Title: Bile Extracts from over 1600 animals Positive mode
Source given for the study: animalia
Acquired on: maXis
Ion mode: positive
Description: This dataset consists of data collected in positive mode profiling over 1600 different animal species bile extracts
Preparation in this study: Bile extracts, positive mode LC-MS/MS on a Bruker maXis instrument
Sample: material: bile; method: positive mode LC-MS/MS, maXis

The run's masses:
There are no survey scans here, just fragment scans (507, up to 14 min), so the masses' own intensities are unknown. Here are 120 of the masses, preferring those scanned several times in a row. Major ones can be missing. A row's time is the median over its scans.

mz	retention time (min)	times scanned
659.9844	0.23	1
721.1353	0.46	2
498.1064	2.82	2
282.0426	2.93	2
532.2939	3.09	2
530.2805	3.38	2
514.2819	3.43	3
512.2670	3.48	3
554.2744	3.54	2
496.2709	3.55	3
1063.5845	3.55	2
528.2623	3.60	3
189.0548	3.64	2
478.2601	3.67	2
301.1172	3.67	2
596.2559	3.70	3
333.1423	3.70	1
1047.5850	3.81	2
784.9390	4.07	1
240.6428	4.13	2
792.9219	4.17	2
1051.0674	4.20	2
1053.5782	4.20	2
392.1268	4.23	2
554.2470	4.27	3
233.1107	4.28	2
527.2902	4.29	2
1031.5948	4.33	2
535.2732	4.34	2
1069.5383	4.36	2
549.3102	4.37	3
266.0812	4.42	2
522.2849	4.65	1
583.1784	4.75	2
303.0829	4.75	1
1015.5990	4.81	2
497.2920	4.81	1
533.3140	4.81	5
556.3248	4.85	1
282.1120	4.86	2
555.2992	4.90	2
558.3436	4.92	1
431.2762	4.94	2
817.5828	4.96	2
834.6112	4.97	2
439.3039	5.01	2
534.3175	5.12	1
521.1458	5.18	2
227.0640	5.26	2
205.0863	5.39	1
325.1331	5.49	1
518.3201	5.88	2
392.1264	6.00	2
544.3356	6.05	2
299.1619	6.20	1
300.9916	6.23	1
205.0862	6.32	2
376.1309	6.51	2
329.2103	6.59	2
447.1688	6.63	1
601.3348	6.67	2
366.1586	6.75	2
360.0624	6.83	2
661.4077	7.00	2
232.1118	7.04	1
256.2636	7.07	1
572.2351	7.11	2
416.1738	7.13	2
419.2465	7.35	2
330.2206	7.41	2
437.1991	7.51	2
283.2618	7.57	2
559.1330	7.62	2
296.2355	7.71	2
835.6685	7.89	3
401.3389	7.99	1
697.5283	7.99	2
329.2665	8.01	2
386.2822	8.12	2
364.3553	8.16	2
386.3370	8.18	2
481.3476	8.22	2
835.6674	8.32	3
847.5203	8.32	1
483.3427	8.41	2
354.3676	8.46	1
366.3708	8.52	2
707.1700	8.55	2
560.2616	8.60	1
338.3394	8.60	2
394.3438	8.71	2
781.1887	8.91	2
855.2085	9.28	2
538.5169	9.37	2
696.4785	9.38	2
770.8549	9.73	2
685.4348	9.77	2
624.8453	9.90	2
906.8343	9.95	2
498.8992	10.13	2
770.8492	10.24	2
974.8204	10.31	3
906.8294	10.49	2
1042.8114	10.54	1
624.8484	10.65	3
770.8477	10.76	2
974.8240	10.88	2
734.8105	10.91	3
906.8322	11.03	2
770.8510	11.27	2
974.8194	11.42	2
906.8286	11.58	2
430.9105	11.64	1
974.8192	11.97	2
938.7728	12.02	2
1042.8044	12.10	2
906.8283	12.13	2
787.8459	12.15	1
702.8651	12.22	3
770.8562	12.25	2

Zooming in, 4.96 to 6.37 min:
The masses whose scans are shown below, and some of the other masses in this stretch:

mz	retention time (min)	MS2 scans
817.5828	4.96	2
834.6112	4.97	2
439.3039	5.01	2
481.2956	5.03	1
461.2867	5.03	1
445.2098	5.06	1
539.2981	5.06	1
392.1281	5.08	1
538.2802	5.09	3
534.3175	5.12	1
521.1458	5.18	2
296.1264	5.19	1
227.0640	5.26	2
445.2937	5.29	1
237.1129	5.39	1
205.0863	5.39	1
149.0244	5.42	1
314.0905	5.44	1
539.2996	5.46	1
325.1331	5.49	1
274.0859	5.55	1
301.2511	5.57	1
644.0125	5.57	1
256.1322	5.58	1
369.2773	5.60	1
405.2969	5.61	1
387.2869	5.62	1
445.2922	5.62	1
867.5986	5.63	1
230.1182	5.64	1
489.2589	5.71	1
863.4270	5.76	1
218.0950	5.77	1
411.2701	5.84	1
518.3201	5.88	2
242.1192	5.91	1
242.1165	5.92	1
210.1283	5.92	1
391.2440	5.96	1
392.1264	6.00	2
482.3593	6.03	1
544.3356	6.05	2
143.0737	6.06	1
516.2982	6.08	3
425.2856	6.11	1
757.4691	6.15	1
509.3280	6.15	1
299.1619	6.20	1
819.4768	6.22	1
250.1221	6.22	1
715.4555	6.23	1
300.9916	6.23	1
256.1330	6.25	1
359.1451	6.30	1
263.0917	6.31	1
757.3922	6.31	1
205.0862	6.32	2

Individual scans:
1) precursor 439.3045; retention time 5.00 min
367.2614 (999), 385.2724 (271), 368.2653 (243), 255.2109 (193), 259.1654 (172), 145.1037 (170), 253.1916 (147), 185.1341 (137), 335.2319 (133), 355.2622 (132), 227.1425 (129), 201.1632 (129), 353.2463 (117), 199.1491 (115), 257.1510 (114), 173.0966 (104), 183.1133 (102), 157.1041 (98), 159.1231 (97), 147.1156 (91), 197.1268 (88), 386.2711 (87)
Ion C25H43O6+, likely [M+H]+ of C25H42O6; structure open. Class: Steroids and steroid derivatives.
Ranked candidates for C25H42O6 [M+H]+: COC(=O)CCC(CO)C1CCC2C3C(O)CC4CC(O)CCC4(C)C3CC(O)C12C (in silico): 7% | COC(=O)CCC(C)C1CC(O)C2C3C(O)CC4CC(O)CCC4(C)C3CC(O)C12C: 6% | COC(=O)C(O)CC(C)C1CC(O)C2C3C(O)CC4CC(O)CCC4(C)C3CCC12C: 5% | something else: 82%
Peaks: 385.2724 = C25H37O3+ loss of 3 H2O | 367.2614 = C25H35O2+ | 355.2622 = C24H35O2+ | 353.2463 = C24H33O2+ | 227.1425 = C16H19O+ | 201.1632 = C15H21+ | 199.1491 = C15H19+ | 185.1341 = C14H17+ | 173.0966 = C12H13O+ | 147.1156 = C11H15+

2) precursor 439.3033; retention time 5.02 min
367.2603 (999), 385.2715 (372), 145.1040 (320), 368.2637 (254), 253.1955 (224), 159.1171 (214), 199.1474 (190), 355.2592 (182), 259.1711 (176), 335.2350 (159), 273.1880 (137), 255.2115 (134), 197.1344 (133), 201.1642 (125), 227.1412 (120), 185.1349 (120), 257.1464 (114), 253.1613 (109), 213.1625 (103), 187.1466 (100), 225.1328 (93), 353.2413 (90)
Ion C25H43O6+, likely [M+H]+ of C25H42O6; structure open. Class: Steroids and steroid derivatives.
Ranked candidates for C25H42O6 [M+H]+: COC(=O)CCC(CO)C1CCC2C3C(O)CC4CC(O)CCC4(C)C3CC(O)C12C (in silico): 7% | COC(=O)CCC(C)C1CC(O)C2C3C(O)CC4CC(O)CCC4(C)C3CC(O)C12C: 6% | COC(=O)C(O)CC(C)C1CC(O)C2C3C(O)CC4CC(O)CCC4(C)C3CCC12C: 5% | something else: 82%
Peaks: 385.2715 = C25H37O3+ loss of 3 H2O | 367.2603 = C25H35O2+ | 335.2350 = C24H31O+ | 227.1412 = C16H19O+ | 225.1328 = C9H21O6+ | 213.1625 = C16H21+ | 201.1642 = C15H21+ | 199.1474 = C15H19+ | 197.1344 = C15H17+ | 187.1466 = C14H19+ | 159.1171 = C12H15+

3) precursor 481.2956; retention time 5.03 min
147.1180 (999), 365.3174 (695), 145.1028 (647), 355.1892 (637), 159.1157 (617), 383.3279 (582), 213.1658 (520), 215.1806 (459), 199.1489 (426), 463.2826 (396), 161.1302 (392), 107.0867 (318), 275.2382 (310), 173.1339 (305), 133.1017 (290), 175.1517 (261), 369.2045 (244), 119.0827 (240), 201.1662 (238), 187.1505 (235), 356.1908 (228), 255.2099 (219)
Ion C27H45O5S+, likely [M+H-2H2O]+ of C27H48O7S; structure open. Class: Steroids and steroid derivatives.
Peaks: 383.3279 = C27H43O+ loss of H2O4S | 255.2099 = C19H27+ | 215.1806 = C16H23+ | 201.1662 = C12H25S+ | 199.1489 = C15H19+ | 187.1505 = C11H23S+ | 175.1517 = C10H23S+ | 173.1339 = C13H17+ | 159.1157 = C12H15+ | 147.1180 = C11H15+ | 145.1028 = C11H13+ | 133.1017 = C10H13+ | 107.0867 = C8H11+

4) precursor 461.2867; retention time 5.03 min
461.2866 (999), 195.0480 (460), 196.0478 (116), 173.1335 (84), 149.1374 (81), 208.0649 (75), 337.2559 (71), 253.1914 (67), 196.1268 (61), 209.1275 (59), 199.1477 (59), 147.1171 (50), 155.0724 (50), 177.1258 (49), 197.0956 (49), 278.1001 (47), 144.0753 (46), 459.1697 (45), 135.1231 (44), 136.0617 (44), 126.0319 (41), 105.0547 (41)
Comes out with scan 1, and together they fit one molecule, C25H42O6, as [M+H]+ there and [M+Na]+ here. That would make the ion C25H42NaO6+.

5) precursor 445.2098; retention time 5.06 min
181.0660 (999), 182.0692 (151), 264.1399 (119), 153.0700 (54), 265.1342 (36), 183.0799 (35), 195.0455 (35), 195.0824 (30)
Formula candidates: C27H29N2O4+, score 0.10. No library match.

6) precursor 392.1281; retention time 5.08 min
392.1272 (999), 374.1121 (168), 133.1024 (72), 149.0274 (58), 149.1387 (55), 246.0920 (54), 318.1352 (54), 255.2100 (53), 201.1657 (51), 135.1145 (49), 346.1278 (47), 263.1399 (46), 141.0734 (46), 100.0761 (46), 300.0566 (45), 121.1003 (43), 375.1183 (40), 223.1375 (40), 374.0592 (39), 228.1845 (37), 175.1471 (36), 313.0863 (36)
Fragments with one fitting formula: 149.1387 C5H17N4O+. No formula scored well. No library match.

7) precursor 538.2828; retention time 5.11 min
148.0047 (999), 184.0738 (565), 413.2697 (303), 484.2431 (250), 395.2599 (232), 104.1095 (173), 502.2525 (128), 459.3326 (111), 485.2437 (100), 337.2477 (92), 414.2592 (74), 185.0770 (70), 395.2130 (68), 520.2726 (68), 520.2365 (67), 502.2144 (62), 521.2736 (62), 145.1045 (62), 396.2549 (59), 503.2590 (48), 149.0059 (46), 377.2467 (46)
No formula scored well. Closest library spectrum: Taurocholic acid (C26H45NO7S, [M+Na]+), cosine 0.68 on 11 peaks; too weak to name it.

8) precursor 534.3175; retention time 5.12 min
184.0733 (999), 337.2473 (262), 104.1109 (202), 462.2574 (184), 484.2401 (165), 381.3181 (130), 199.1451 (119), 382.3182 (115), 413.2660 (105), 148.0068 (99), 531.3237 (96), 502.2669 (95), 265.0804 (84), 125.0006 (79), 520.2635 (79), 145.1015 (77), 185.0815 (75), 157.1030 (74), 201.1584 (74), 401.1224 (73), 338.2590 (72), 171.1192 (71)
The ion is C26H49NO8P+. Class: Glycerophospholipids.
Peaks: 462.2574 = C22H41NO7P+ loss of C4H8O | 413.2660 = C19H42O7P+ | 185.0815 = C9H13O4+ | 184.0733 = C5H15NO4P+ | 157.1030 = C12H13+ | 145.1015 = C11H13+ | 125.0006 = C2H6O4P+

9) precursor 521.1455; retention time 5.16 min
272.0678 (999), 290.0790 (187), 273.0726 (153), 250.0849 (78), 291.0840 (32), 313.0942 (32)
Tentative composition C32H22N2NaO4+. This ion alone may not settle the call.
Peaks: 272.0678 = C16H11NNaO2+

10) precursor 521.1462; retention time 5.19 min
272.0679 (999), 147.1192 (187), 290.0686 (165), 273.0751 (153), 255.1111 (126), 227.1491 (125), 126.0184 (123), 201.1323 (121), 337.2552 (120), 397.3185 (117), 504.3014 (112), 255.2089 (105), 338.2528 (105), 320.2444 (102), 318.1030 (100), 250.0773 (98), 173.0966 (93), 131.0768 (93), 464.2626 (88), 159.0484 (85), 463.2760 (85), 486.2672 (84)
Ion C32H22N2NaO4+, likely [2M+Na]+ of C16H11NO2; structure open. This ion alone may not settle the call.
Peaks: 272.0679 = C16H11NNaO2+ | 173.0966 = C12H13O+ | 126.0184 = C5H4NO3+

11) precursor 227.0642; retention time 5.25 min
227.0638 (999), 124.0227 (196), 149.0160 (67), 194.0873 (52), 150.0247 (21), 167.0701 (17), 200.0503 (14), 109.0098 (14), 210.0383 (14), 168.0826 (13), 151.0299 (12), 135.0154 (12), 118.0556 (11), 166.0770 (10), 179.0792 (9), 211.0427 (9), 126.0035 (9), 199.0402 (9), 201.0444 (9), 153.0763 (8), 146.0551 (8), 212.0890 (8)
Tentatively N-phenyl-1,3-benzothiazol-2-amine, c1ccc(Nc2nc3ccccc3s2)cc1 (C13H10N2S, [M+H]+). Class: Benzothiazoles.
Ranked candidates for C13H10N2S [M+H]+: N-phenyl-1,3-benzothiazol-2-amine, c1ccc(Nc2nc3ccccc3s2)cc1: 51% | something else: 49%
Peaks: 227.0638 = precursor | 210.0383 = C13H8NS+ loss of NH3 | 168.0826 = C12H10N+ loss of CHNS | 149.0160 = C7H5N2S+ loss of C6H6 | 124.0227 = C6H6NS+ | 109.0098 = C6H5S+

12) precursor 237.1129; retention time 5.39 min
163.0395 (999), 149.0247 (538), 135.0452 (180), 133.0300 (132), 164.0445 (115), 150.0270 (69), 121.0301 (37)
[M+H]+ of C13H16O4; probably Butyl methyl phthalate, CCCCOC(=O)c1ccccc1C(=O)OC or a near isomer. Class: Benzene and substituted derivatives.
Peaks: 163.0395 = C9H7O3+ loss of C4H10O | 149.0247 = C8H5O3+ loss of C5H12O | 135.0452 = C8H7O2+ | 133.0300 = C8H5O2+

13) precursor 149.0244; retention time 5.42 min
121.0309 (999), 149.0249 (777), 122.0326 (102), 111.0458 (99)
The ion is C8H5O3+. Possibly formed in the source.

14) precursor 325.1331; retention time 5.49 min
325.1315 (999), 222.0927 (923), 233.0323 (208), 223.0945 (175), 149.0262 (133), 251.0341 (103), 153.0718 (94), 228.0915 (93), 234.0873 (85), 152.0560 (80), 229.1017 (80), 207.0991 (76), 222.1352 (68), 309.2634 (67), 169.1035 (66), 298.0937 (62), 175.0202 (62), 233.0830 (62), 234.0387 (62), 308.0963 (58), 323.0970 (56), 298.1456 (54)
Ion C22H17N2O+, likely [M+H]+ of C22H16N2O; structure open. This scan alone may not settle the call.
Ranked candidates for C22H16N2O [M+H]+: O=C1C(=Nc2ccccc2)C=C(Nc2ccccc2)c2ccccc21: 12% | something else: 88%
Peaks: 325.1315 = precursor | 229.1017 = C18H13+ loss of C4H4N2O | 222.0927 = C15H12NO+

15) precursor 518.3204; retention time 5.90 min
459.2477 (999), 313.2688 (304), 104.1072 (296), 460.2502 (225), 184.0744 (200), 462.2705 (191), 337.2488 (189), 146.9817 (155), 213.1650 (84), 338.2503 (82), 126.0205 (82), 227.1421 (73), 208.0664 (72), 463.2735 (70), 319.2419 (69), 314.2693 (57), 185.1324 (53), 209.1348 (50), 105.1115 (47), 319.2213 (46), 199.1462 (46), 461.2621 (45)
Ion C24H50NNaO7P+, likely [M+Na]+ of C24H50NO7P; structure open. Class: Glycerophospholipids.
Peaks: 461.2621 = C21H43NaO7P+ loss of C3H7N | 459.2477 = C21H41NaO7P+ loss of C3H9N | 213.1650 = C16H21+ | 209.1348 = C16H17+ | 185.1324 = C14H17+ | 146.9817 = C2H5NaO4P+ | 104.1072 = C5H14NO+

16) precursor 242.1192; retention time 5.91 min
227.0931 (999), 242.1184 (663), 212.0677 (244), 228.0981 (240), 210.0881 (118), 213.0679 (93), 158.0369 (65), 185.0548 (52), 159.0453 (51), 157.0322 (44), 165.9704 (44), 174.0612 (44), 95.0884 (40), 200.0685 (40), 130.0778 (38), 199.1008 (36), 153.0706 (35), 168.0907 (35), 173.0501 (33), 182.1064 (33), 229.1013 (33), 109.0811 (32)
Formula candidates: C15H16NO2+, score 0.23. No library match.

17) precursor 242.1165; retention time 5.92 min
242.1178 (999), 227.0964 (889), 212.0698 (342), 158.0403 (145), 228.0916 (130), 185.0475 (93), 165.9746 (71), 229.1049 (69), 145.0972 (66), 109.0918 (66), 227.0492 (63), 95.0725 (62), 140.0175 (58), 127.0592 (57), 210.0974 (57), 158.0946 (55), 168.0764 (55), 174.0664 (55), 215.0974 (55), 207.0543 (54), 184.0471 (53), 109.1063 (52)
Tentative composition C15H16NO2+.
Ranked candidates for C15H15NO2 [M+H]+: 1,8-dimethoxy-9-methylcarbazole, COc1cccc2c3cccc(OC)c3n(C)c12: 8% | Glycozolidine, COc1ccc2[nH]c3cc(OC)c(C)cc3c2c1: 6% | something else: 86%
Peaks: 242.1178 = precursor | 212.0698 = C13H10NO2+ loss of C2H6

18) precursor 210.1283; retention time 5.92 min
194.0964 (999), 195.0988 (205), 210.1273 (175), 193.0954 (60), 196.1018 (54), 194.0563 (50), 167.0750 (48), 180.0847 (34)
Formula candidates: C15H16N+, score 0.81. Top candidate: [M+H]+ of C15H15N. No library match.

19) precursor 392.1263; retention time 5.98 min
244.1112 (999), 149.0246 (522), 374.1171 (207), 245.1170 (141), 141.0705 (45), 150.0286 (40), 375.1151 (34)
Precursor loses H2O to 374.1171. Formula candidates: C18H22N3O5S+, score 0.71. Top candidate: [M+H]+ of C18H21N3O5S. If C18H22N3O5S+: peaks explained: 374.1171 C18H20N3O4S+, 244.1112 C10H18N3O2S+, 149.0246 C8H5O3+, 141.0705 C11H9+. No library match.

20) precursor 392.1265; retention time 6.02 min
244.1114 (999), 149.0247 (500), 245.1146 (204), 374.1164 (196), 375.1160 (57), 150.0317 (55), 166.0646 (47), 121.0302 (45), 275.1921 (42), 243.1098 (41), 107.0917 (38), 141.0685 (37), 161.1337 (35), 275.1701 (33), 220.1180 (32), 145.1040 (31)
Precursor loses H2O to 374.1164. Formula candidates: C18H22N3O5S+, score 0.65. Top candidate: [M+H]+ of C18H21N3O5S. If C18H22N3O5S+: fragments: 374.1164 C18H20N3O4S+, 244.1114 C10H18N3O2S+, 149.0247 C8H5O3+. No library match.

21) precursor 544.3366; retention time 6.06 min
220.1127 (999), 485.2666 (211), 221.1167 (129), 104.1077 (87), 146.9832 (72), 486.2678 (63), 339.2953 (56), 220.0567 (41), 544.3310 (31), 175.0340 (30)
Ion C26H52NNaO7P+, likely [M+Na]+ of C26H52NO7P; structure open. Class: Glycerophospholipids. This scan alone may not settle the call.
Peaks: 485.2666 = C23H43NaO7P+ loss of C3H9N | 220.1127 = C16H14N+ | 104.1077 = C5H14NO+

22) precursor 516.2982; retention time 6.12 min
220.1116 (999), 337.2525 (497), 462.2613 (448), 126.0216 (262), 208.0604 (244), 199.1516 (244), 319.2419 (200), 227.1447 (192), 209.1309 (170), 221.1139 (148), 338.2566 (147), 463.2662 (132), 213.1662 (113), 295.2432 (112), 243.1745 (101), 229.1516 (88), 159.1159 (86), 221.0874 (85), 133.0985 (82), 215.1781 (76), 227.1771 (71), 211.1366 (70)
The ion is C26H46NO7S+. Class: Steroids and steroid derivatives.
Peaks: 337.2525 = C24H33O+ | 319.2419 = C24H31+ | 295.2432 = C19H35S+ | 243.1745 = C17H23O+ | 220.1116 = C16H14N+ | 215.1781 = C16H23+ | 209.1309 = C16H17+ | 208.0604 = C10H10NO4+ | 199.1516 = C12H23S+ | 159.1159 = C12H15+ | 126.0216 = C2H8NO3S+

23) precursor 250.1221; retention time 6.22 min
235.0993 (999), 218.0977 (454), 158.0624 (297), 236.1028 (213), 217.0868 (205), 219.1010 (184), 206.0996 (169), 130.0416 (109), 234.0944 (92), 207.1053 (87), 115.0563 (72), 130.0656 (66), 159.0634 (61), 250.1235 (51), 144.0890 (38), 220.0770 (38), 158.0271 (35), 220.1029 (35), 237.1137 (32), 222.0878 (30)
Ion C17H16NO+, likely [M+H]+ of C17H15NO; structure open.
Peaks: 250.1235 = precursor | 218.0977 = C16H12N+ loss of CH4O | 130.0656 = C9H8N+

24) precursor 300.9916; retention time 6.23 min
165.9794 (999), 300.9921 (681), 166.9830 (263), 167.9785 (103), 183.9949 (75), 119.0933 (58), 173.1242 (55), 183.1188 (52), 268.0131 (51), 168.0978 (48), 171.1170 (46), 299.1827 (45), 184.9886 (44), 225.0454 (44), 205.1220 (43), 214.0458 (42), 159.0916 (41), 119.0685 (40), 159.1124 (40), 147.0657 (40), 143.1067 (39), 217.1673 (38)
Ion C14H9N2S3+, likely [M+H]+ of C14H8N2S3; structure open.
Peaks: 300.9921 = precursor | 165.9794 = C7H4NS2+

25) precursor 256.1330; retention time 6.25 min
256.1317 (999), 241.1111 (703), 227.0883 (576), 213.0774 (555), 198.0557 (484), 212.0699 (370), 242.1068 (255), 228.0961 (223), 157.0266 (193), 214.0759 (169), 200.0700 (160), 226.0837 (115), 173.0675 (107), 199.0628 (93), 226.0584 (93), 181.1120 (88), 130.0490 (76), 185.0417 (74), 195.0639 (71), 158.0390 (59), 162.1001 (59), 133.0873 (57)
Ion C16H18NO2+, likely [M+H]+ of C16H17NO2; structure open.
Peaks: 256.1317 = precursor | 212.0699 = C13H10NO2+ loss of C3H8 | 200.0700 = C12H10NO2+ loss of C4H8 | 198.0557 = C12H8NO2+ loss of C4H10

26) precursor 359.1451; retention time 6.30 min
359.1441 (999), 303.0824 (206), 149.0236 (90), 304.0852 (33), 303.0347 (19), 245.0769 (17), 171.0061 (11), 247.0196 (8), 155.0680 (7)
Precursor loses C4H8 to 303.0824. Formula candidates: C15H23N2O8+, score 0.22. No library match.

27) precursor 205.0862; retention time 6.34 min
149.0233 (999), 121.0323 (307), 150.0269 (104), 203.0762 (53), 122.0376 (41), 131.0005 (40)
The ion is C12H13O3+. This scan alone may not settle the call.
Peaks: 149.0233 = C8H5O3+ loss of C4H8

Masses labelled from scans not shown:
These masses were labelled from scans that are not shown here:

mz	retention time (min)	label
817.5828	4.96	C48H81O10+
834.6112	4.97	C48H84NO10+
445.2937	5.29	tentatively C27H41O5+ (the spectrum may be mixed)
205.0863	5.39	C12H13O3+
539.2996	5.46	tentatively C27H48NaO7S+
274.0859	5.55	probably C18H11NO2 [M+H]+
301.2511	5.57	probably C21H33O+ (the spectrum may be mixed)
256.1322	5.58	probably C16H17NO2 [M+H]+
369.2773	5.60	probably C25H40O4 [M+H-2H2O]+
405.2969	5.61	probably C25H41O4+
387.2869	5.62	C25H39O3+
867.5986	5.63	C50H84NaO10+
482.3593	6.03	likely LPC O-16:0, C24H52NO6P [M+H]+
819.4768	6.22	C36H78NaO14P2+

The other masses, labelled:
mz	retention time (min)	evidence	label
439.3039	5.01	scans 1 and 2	probably C25H42O6 [M+H]+
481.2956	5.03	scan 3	probably C27H48O7S [M+H-2H2O]+
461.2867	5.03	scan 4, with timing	probably [M+Na]+ of the molecule that gives 439.3039 (C25H42O6)
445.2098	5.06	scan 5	unknown
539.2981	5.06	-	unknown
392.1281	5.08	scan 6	unknown
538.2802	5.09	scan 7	unknown
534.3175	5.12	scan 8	C26H49NO8P+
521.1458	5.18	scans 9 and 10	probably C16H11NO2 [2M+Na]+
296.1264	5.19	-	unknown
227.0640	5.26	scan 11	tentatively N-phenyl-1,3-benzothiazol-2-amine, C13H10N2S [M+H]+, usually a lab contaminant
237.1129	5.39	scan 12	likely Butyl methyl phthalate or an isomer, C13H16O4 [M+H]+, usually a lab contaminant
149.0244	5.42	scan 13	probably C8H5O3+
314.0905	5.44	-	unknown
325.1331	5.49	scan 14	probably C22H16N2O [M+H]+
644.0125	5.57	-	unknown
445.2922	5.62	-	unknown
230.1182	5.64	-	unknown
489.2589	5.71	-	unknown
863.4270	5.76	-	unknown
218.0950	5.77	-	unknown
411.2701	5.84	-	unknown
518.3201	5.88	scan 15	probably C24H50NO7P [M+Na]+
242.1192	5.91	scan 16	unknown
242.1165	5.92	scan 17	tentatively C15H16NO2+
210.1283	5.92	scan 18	unknown
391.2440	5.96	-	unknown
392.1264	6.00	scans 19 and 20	unknown
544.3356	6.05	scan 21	probably C26H52NO7P [M+Na]+
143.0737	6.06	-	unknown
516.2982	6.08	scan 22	C26H46NO7S+
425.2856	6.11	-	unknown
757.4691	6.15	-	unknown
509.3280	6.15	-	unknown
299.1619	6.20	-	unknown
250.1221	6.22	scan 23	probably C17H15NO [M+H]+
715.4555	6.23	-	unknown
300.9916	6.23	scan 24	probably C14H8N2S3 [M+H]+
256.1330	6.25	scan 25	probably C16H17NO2 [M+H]+
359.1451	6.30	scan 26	unknown
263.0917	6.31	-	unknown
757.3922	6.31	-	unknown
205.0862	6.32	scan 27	probably C12H13O3+

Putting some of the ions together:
- At 5.01 min, 2 masses probably come from one molecule, C25H42O6: 439.3039 [M+H]+ and 461.2867 [M+Na]+.